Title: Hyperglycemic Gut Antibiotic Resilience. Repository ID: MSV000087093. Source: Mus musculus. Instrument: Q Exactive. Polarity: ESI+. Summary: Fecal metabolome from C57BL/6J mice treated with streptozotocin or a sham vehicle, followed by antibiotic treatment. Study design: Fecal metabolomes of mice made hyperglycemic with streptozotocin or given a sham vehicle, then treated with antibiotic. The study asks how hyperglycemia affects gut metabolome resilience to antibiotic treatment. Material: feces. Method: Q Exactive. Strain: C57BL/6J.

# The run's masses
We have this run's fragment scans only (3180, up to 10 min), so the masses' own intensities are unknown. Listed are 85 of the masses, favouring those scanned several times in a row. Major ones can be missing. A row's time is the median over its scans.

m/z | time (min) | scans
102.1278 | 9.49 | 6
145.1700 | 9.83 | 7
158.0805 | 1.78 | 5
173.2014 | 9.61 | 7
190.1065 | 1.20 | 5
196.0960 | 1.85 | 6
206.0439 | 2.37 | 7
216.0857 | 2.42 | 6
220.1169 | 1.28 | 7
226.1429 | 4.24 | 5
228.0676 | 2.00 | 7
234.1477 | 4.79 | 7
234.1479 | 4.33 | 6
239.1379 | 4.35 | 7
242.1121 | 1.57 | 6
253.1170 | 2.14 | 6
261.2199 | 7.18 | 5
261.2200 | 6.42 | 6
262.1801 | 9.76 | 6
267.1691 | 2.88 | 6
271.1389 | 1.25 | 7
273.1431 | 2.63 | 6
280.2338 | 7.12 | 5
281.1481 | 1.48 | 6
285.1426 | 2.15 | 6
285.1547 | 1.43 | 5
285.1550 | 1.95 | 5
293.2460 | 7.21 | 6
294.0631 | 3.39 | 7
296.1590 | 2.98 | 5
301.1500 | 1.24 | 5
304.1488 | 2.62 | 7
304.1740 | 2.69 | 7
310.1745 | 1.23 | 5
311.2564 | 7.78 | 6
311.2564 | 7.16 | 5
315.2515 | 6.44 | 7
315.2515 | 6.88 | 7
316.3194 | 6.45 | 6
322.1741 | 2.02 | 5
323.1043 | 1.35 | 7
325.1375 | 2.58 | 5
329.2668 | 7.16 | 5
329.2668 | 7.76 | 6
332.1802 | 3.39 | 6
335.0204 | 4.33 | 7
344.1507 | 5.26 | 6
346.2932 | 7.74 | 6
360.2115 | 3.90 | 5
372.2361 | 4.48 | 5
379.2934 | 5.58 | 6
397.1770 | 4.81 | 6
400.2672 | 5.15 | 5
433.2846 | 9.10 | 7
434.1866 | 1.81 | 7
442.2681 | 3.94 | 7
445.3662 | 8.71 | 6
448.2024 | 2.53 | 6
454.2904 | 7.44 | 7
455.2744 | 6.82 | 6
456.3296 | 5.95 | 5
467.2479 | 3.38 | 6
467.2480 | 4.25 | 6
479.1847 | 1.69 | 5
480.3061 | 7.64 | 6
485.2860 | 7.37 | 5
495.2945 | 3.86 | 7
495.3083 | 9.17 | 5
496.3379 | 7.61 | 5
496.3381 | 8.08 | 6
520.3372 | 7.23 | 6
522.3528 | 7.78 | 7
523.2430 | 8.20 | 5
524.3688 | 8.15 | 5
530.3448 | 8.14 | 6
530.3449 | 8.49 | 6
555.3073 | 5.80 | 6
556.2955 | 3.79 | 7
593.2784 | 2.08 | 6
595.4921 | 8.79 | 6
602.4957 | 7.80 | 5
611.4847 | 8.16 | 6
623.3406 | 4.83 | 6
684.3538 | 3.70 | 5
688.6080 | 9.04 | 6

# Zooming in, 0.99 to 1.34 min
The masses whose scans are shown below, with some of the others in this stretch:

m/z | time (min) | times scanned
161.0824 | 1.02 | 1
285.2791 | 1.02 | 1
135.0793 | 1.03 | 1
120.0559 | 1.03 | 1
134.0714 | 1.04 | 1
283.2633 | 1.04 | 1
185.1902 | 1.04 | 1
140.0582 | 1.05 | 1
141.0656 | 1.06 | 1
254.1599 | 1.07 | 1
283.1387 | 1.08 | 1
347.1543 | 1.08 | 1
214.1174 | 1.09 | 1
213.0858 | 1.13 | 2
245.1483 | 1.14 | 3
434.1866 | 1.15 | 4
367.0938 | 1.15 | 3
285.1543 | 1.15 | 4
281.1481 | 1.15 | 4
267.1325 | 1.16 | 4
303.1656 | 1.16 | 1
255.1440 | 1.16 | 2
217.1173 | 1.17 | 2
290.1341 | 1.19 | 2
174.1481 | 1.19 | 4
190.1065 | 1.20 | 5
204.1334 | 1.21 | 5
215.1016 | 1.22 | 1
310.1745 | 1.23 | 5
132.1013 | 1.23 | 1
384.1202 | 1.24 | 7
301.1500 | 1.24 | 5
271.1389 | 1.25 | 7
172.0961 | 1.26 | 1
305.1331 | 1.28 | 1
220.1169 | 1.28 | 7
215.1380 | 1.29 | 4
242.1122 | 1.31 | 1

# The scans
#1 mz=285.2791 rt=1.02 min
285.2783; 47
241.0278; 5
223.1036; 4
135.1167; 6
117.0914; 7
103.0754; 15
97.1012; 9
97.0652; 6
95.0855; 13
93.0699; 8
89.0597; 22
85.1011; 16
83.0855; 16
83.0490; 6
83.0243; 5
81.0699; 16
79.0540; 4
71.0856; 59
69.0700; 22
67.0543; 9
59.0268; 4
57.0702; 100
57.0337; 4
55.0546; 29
Tentatively stearic acid, CCCCCCCCCCCCCCCCCC(=O)O or a related isomer (C18H36O2, [M+H]+). Class: Fatty Acyls.
Annotated peaks: m/z 285.2783 precursor; m/z 135.1167 C10H15+; m/z 103.0754 C5H11O2+ (loss of C13H26); m/z 97.1012 C7H13+ (loss of C11H24O2); m/z 95.0855 C7H11+; m/z 93.0699 C7H9+; m/z 85.1011 C6H13+; m/z 83.0855 C6H11+; m/z 83.0490 C5H7O+; m/z 81.0699 C6H9+; m/z 79.0540 C6H7+; m/z 71.0856 C5H11+; m/z 69.0700 C5H9+; m/z 67.0543 C5H7+; m/z 57.0702 C4H9+; m/z 57.0337 C3H5O+; m/z 55.0546 C4H7+

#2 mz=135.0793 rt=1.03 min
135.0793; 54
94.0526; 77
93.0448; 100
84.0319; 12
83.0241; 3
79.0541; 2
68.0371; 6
Ion formula probably C9H11O+. A better scan would help confirm this. Some main peaks are unassigned, so the spectrum may be mixed.

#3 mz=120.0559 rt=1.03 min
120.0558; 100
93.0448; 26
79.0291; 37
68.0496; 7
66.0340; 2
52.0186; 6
Neutral losses: HCN to 93.0448. Small ions: 93.0448 C5H5N2+, 79.0291 C4H3N2+, 66.0340 C4H4N+.

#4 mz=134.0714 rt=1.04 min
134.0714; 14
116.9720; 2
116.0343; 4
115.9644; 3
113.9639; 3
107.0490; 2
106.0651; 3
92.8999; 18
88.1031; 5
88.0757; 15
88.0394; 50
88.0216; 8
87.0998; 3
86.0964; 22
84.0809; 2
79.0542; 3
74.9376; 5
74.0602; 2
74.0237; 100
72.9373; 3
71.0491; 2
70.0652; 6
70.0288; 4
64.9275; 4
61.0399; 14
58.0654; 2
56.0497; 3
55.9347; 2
Small ions: 86.0964 C5H12N+, 70.0652 C4H8N+.

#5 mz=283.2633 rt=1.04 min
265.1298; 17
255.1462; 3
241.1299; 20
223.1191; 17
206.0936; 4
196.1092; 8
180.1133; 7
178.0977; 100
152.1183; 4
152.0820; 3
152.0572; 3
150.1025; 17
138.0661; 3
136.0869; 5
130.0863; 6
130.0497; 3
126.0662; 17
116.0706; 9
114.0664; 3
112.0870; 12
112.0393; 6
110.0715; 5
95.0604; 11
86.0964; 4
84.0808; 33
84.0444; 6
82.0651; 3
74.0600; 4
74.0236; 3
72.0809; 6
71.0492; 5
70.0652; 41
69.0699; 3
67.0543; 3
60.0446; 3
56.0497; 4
Small ions: 72.0809 C4H10N+, 70.0652 C4H8N+.

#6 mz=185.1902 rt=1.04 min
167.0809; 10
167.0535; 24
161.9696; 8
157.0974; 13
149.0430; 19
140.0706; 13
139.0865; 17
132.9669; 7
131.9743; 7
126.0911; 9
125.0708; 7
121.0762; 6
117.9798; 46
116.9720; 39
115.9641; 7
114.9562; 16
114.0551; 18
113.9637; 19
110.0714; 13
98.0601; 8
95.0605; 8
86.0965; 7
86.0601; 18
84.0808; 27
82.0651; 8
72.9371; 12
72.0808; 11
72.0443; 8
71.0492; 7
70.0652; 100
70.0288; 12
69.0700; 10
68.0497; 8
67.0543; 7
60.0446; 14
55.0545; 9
Small ions: 71.0492 C4H7O+, 69.0700 C5H9+, 55.0545 C4H7+.

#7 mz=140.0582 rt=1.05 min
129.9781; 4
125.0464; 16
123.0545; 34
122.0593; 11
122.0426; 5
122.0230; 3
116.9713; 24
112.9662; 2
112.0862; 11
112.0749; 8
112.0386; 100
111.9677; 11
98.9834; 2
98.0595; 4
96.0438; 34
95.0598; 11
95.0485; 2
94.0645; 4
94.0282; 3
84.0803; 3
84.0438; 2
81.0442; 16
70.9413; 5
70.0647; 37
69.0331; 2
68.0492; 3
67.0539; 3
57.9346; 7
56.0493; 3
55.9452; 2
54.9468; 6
Small ions: 123.0545 C6H7N2O+, 112.0386 C5H6NO2+, 96.0438 C5H6NO+, 95.0598 C5H7N2+, 81.0442 C4H5N2+, 70.0647 C4H8N+.

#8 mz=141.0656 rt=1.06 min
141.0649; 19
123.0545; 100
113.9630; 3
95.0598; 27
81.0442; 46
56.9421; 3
Tentatively imidazole propionate, O=C(O)CCc1c[nH]cn1 (C6H8N2O2, [M+H]+).
Annotated peaks: m/z 141.0649 precursor; m/z 123.0545 C6H7N2O+ (loss of H2O); m/z 95.0598 C5H7N2+ (loss of CH2O2); m/z 81.0442 C4H5N2+ (loss of C2H4O2)
Structure candidates for C6H8N2O2 [M+H]+, most likely first: imidazole propionate, O=C(O)CCc1c[nH]cn1 53%; 2-(1,2-dihydropyrazin-2-yl)acetic acid, O=C(O)CC1C=NC=CN1 5%; none of these 42%

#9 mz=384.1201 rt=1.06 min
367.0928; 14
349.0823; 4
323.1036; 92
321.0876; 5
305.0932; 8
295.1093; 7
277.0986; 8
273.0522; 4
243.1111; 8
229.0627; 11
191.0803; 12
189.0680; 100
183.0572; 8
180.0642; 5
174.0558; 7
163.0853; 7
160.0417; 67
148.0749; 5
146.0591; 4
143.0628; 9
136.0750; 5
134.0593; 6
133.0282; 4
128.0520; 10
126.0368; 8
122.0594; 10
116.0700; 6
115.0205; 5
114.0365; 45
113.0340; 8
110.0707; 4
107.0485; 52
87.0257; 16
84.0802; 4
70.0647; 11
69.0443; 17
Tentatively amoxicilloic acid, CC1(C)SC(C(NC(=O)C(N)c2ccc(O)cc2)C(=O)O)NC1C(=O)O or a related isomer (C16H21N3O6S, [M+H]+). Class: Carboxylic acids and derivatives.
Annotated peaks: m/z 367.0928 C16H19N2O6S+ (loss of NH3); m/z 349.0823 C16H17N2O5S+ (loss of H2O + NH3); m/z 323.1036 C15H19N2O4S+ (loss of CH3NO2); m/z 321.0876 C15H17N2O4S+ (loss of CH5NO2); m/z 305.0932 C15H17N2O3S+ (loss of CH5NO3); m/z 295.1093 C14H19N2O3S+ (loss of C2H3NO3); m/z 277.0986 C14H17N2O2S+ (loss of C2H5NO4); m/z 273.0522 C10H13N2O5S+ (loss of C6H9NO); m/z 243.1111 C14H15N2O2+ (loss of C2H7NO4S); m/z 229.0627 C9H13N2O3S+ (loss of C7H9NO3); m/z 191.0803 C10H11N2O2+ (loss of C6H11NO4S); m/z 183.0572 C8H11N2OS+; m/z 180.0642 C9H10NO3+; m/z 163.0853 C9H11N2O+; m/z 160.0417 C6H10NO2S+; m/z 148.0749 C9H10NO+; m/z 146.0591 C9H8NO+; m/z 143.0628 C6H11N2S+; m/z 136.0750 C8H10NO+; m/z 134.0593 C8H8NO+; m/z 133.0282 C8H5O2+; m/z 128.0520 C6H10NS+; m/z 126.0368 C6H8NS+; m/z 122.0594 C7H8NO+; m/z 116.0700 C5H10NO2+; m/z 115.0205 C5H7OS+; m/z 114.0365 C5H8NS+; m/z 113.0340 C4H5N2O2+; m/z 110.0707 C5H8N3+; m/z 107.0485 C7H7O+; m/z 87.0257 C4H7S+; m/z 84.0802 C5H10N+; m/z 70.0647 C4H8N+; m/z 69.0443 C3H5N2+

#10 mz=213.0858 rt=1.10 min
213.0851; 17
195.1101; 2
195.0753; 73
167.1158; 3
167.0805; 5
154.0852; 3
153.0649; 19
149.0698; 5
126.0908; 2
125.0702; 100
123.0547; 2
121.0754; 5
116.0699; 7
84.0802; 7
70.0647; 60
Tentatively O=C(O)CC1NC(=O)C2CCCN2C1=O or a related isomer (C9H12N2O4, [M+H]+).
Annotated peaks: m/z 213.0851 precursor; m/z 195.0753 C9H11N2O3+ (loss of H2O); m/z 167.0805 C8H11N2O2+ (loss of CH2O2); m/z 153.0649 C7H9N2O2+ (loss of C2H4O2); m/z 149.0698 C8H9N2O+ (loss of CH2O2 + H2O); m/z 125.0702 C6H9N2O+ (loss of C3H4O3); m/z 121.0754 C7H9N2+ (loss of C2H4O4); m/z 116.0699 C5H10NO2+ (loss of C4H3NO2); m/z 84.0802 C5H10N+ (loss of C4H3NO4); m/z 70.0647 C4H8N+ (loss of C5H5NO4)

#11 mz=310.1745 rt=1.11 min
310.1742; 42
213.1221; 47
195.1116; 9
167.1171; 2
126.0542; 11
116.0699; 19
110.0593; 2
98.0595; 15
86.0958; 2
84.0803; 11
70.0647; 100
[M+H]+ of C15H23N3O4; probably Pro-Pro-Pro, O=C(O)C1CCCN1C(=O)C1CCCN1C(=O)C1CCCN1 or a near isomer.
Annotated peaks: m/z 310.1742 precursor; m/z 213.1221 C10H17N2O3+ (loss of C5H7NO); m/z 195.1116 C10H15N2O2+ (loss of C5H9NO2); m/z 126.0542 C6H8NO2+ (loss of C9H16N2O2); m/z 116.0699 C5H10NO2+ (loss of C10H14N2O2); m/z 98.0595 C5H8NO+; m/z 84.0803 C5H10N+; m/z 70.0647 C4H8N+

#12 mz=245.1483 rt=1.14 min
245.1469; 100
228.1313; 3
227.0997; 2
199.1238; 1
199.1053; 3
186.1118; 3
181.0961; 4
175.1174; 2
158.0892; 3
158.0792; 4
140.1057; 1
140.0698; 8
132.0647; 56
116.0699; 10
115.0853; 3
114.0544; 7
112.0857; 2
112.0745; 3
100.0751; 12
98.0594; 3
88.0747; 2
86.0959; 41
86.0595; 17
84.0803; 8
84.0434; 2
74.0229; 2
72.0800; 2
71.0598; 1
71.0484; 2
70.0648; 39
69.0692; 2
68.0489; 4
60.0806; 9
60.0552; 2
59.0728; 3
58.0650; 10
Likely formula C11H20N2O4 ([M+H]+, ion C11H21N2O4+).
Annotated peaks: m/z 245.1469 precursor; m/z 186.1118 C9H16NO3+ (loss of C2H5NO); m/z 181.0961 C9H13N2O2+; m/z 140.0698 C7H10NO2+ (loss of C4H11NO2); m/z 132.0647 C5H10NO3+ (loss of C6H11NO); m/z 116.0699 C5H10NO2+ (loss of C6H11NO2); m/z 115.0853 C5H11N2O+ (loss of C6H10O3); m/z 114.0544 C5H8NO2+ (loss of C6H13NO2); m/z 112.0745 C6H10NO+ (loss of C5H11NO3); m/z 100.0751 C5H10NO+ (loss of C6H11NO3); m/z 98.0594 C5H8NO+ (loss of C6H13NO3); m/z 86.0959 C5H12N+ (loss of C6H9NO4); m/z 86.0595 C4H8NO+ (loss of C7H13NO3); m/z 84.0803 C5H10N+ (loss of C6H11NO4); m/z 74.0229 C2H4NO2+ (loss of C9H17NO2); m/z 72.0800 C4H10N+ (loss of C7H11NO4); m/z 71.0484 C4H7O+ (loss of C7H14N2O3); m/z 70.0648 C4H8N+ (loss of C7H13NO4); m/z 68.0489 C4H6N+ (loss of C7H15NO4); m/z 60.0806 C3H10N+ (loss of C8H11NO4); m/z 58.0650 C3H8N+ (loss of C8H13NO4)
Structure candidates for C11H20N2O4 [M+H]+, most likely first: isoleucyl-hydroxyproline, CCC(C)C(N)C(=O)N1CC(O)CC1C(=O)O 10%; CC(C)CC(N)C(=O)N1CC(O)CC1C(=O)O 9%; none of these 81%

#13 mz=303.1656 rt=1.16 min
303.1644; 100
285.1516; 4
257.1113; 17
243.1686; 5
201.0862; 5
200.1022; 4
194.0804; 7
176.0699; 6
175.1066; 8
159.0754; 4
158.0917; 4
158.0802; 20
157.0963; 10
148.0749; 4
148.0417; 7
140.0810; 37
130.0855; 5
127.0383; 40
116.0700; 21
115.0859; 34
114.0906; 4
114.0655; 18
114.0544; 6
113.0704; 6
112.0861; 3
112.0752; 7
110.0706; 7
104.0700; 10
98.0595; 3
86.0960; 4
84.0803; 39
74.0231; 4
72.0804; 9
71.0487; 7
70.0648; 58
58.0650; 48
Small ions: 159.0754 C6H11N2O3+, 158.0917 C6H12N3O2+, 158.0802 C7H12NO3+, 157.0963 C7H13N2O2+, 140.0810 C6H10N3O+, 130.0855 C6H12NO2+, 127.0383 C6H7O3+, 116.0700 C5H10NO2+, 115.0859 C5H11N2O+, 114.0906 C6H12NO+, 114.0655 C4H8N3O+, 114.0544 C5H8NO2+, 113.0704 C5H9N2O+, 112.0861 C5H10N3+, 112.0752 C6H10NO+, 110.0706 C5H8N3+, 104.0700 C4H10NO2+, 98.0595 C5H8NO+, 86.0960 C5H12N+, 84.0803 C5H10N+, 74.0231 C2H4NO2+, 72.0804 C4H10N+, 71.0487 C4H7O+, 70.0648 C4H8N+, 58.0650 C3H8N+.

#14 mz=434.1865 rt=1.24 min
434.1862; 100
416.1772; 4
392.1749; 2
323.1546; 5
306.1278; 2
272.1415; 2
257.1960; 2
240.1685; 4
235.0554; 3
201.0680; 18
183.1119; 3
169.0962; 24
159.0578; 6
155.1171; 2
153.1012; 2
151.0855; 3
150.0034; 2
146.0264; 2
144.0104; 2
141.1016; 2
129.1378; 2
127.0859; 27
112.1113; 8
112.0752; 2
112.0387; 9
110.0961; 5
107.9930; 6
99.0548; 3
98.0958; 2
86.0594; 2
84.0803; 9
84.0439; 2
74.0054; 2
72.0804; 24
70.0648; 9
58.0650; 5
Likely formula C17H31N5O4S2 ([M+H]+, ion C17H32N5O4S2+). Class: Carboxylic acids and derivatives.
Annotated peaks: m/z 434.1862 precursor; m/z 416.1772 C17H30N5O3S2+ (loss of H2O); m/z 392.1749 C15H30N5O3S2+ (loss of C2H2O); m/z 323.1546 C12H27N4O2S2+ (loss of C5H5NO2); m/z 306.1278 C12H24N3O2S2+ (loss of C5H8N2O2); m/z 272.1415 C12H22N3O2S+ (loss of C5H10N2O2S); m/z 257.1960 C12H25N4O2+ (loss of C5H7NO2S2); m/z 240.1685 C12H22N3O2+ (loss of C5H10N2O2S2); m/z 183.1119 C9H15N2O2+; m/z 169.0962 C8H13N2O2+; m/z 159.0578 C6H11N2OS+; m/z 155.1171 C8H15N2O+; m/z 153.1012 C8H13N2O+; m/z 151.0855 C8H11N2O+; m/z 146.0264 C5H8NO2S+; m/z 144.0104 C5H6NO2S+; m/z 141.1016 C7H13N2O+; m/z 129.1378 C7H17N2+; m/z 127.0859 C6H11N2O+; m/z 112.1113 C7H14N+; m/z 112.0752 C6H10NO+; m/z 112.0387 C5H6NO2+; m/z 110.0961 C7H12N+; m/z 107.9930 C2H6NS2+; m/z 99.0548 C4H7N2O+; m/z 98.0958 C6H12N+; m/z 86.0594 C4H8NO+; m/z 84.0803 C5H10N+; m/z 84.0439 C4H6NO+; m/z 74.0054 C2H4NS+; m/z 72.0804 C4H10N+; m/z 70.0648 C4H8N+; m/z 58.0650 C3H8N+

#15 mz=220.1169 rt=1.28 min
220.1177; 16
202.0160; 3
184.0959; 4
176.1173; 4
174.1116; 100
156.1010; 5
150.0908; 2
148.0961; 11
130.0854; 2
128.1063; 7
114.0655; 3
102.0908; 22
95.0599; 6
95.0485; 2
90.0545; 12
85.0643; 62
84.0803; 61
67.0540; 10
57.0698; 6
Likely formula C9H17NO5 ([M+H]+, ion C9H18NO5+).
Annotated peaks: m/z 220.1177 precursor; m/z 184.0959 C9H14NO3+ (loss of 2 H2O); m/z 174.1116 C8H16NO3+ (loss of CH2O2); m/z 156.1010 C8H14NO2+ (loss of CH2O2 + H2O); m/z 148.0961 C6H14NO3+ (loss of C3H4O2); m/z 128.1063 C7H14NO+ (loss of C2H4O4); m/z 102.0908 C5H12NO+ (loss of C4H6O4); m/z 90.0545 C3H8NO2+ (loss of C6H10O3); m/z 85.0643 C5H9O+ (loss of C4H9NO4); m/z 84.0803 C5H10N+ (loss of C4H8O5); m/z 67.0540 C5H7+ (loss of C4H11NO5); m/z 57.0698 C4H9+ (loss of C5H9NO5)

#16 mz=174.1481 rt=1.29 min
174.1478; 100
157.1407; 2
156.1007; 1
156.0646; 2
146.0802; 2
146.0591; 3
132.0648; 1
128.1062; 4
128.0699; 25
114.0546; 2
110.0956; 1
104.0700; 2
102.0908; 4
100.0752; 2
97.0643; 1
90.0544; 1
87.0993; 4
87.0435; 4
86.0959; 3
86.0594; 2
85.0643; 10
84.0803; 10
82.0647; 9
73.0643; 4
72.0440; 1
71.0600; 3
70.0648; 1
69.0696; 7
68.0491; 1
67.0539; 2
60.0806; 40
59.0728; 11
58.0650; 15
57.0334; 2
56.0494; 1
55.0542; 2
The ion is C9H20NO2+.
Annotated peaks: m/z 174.1478 precursor; m/z 128.1062 C7H14NO+ (loss of C2H6O); m/z 102.0908 C5H12NO+ (loss of C4H8O); m/z 100.0752 C5H10NO+ (loss of C4H10O); m/z 87.0435 C4H7O2+ (loss of C5H13N); m/z 86.0959 C5H12N+ (loss of C4H8O2); m/z 86.0594 C4H8NO+ (loss of C5H12O); m/z 85.0643 C5H9O+ (loss of C4H11NO); m/z 84.0803 C5H10N+ (loss of C4H10O2); m/z 82.0647 C5H8N+; m/z 73.0643 C4H9O+ (loss of C5H11NO); m/z 69.0696 C5H9+ (loss of C4H11NO2); m/z 67.0539 C5H7+; m/z 60.0806 C3H10N+ (loss of C6H10O2); m/z 58.0650 C3H8N+ (loss of C6H12O2); m/z 57.0334 C3H5O+ (loss of C6H15NO); m/z 55.0542 C4H7+ (loss of C5H13NO2)
Structure candidates for C9H19NO2 [M+H]+, most likely first: 3-methyl-2-(trimethylammonio)pentanoate, CCC(C)C(C(=O)[O-])[N+](C)(C)C 17%; [(1S)-1-carboxy-3-methylbutyl]-trimethylazanium, CC(C)CC(C(=O)[O-])[N+](C)(C)C 11%; none of these 72%

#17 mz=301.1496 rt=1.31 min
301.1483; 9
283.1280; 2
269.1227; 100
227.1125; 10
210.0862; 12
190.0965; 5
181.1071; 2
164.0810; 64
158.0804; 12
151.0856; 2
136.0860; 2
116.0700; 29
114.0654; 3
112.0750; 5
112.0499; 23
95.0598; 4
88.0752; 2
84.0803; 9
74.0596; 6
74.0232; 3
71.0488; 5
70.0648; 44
Ion formula probably C12H21N4O5+. A better scan would help confirm this.
Annotated peaks: m/z 301.1483 precursor; m/z 269.1227 C11H17N4O4+ (loss of CH4O); m/z 227.1125 C9H15N4O3+ (loss of C3H6O2); m/z 210.0862 C9H12N3O3+ (loss of C3H9NO2); m/z 190.0965 C10H12N3O+; m/z 164.0810 C8H10N3O+ (loss of C4H11NO4); m/z 158.0804 C7H12NO3+ (loss of C5H9N3O2); m/z 116.0700 C5H10NO2+ (loss of C7H11N3O3); m/z 112.0750 C6H10NO+ (loss of C6H11N3O4); m/z 112.0499 C4H6N3O+ (loss of C8H15NO4); m/z 84.0803 C5H10N+; m/z 74.0596 C3H8NO+; m/z 71.0488 C4H7O+; m/z 70.0648 C4H8N+

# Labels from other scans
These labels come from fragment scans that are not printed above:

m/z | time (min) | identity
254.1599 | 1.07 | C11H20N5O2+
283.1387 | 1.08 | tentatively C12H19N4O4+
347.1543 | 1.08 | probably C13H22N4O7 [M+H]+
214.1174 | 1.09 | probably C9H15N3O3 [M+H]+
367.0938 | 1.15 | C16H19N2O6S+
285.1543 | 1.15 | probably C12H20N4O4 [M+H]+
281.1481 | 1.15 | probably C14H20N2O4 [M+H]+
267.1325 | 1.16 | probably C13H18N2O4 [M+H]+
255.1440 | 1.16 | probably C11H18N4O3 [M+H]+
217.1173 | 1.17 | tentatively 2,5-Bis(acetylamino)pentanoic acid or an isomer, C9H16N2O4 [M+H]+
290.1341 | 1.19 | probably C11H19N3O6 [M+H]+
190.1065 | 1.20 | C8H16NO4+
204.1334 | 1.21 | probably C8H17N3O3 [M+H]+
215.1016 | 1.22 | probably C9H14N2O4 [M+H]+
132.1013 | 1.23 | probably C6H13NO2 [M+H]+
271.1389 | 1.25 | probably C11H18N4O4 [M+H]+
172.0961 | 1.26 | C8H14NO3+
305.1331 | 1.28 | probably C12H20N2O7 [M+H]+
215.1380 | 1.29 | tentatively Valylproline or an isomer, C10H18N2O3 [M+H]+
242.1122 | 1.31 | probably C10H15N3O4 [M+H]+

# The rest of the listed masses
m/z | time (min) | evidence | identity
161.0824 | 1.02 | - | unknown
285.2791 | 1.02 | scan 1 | tentatively stearic acid or an isomer, C18H36O2 [M+H]+
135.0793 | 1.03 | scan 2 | tentatively C9H11O+ (the spectrum may be mixed)
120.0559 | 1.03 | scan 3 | unknown
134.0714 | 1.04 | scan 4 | unknown
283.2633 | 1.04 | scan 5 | unknown
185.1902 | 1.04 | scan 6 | unknown
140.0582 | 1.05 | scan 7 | unknown
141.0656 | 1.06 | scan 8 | tentatively imidazole propionate, C6H8N2O2 [M+H]+
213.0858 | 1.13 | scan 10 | tentatively O=C(O)CC1NC(=O)C2CCCN2C1=O or an isomer, C9H12N2O4 [M+H]+
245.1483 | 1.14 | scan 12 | probably C11H20N2O4 [M+H]+
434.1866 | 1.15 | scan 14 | probably C17H31N5O4S2 [M+H]+
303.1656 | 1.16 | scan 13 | unknown
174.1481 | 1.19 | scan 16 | C9H20NO2+
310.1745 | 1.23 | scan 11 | likely Pro-Pro-Pro or an isomer, C15H23N3O4 [M+H]+
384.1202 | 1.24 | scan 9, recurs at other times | tentatively amoxicilloic acid or an isomer, C16H21N3O6S [M+H]+ (perhaps background, or a peak's tail)
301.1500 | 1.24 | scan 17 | tentatively C12H21N4O5+
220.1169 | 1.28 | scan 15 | probably C9H17NO5 [M+H]+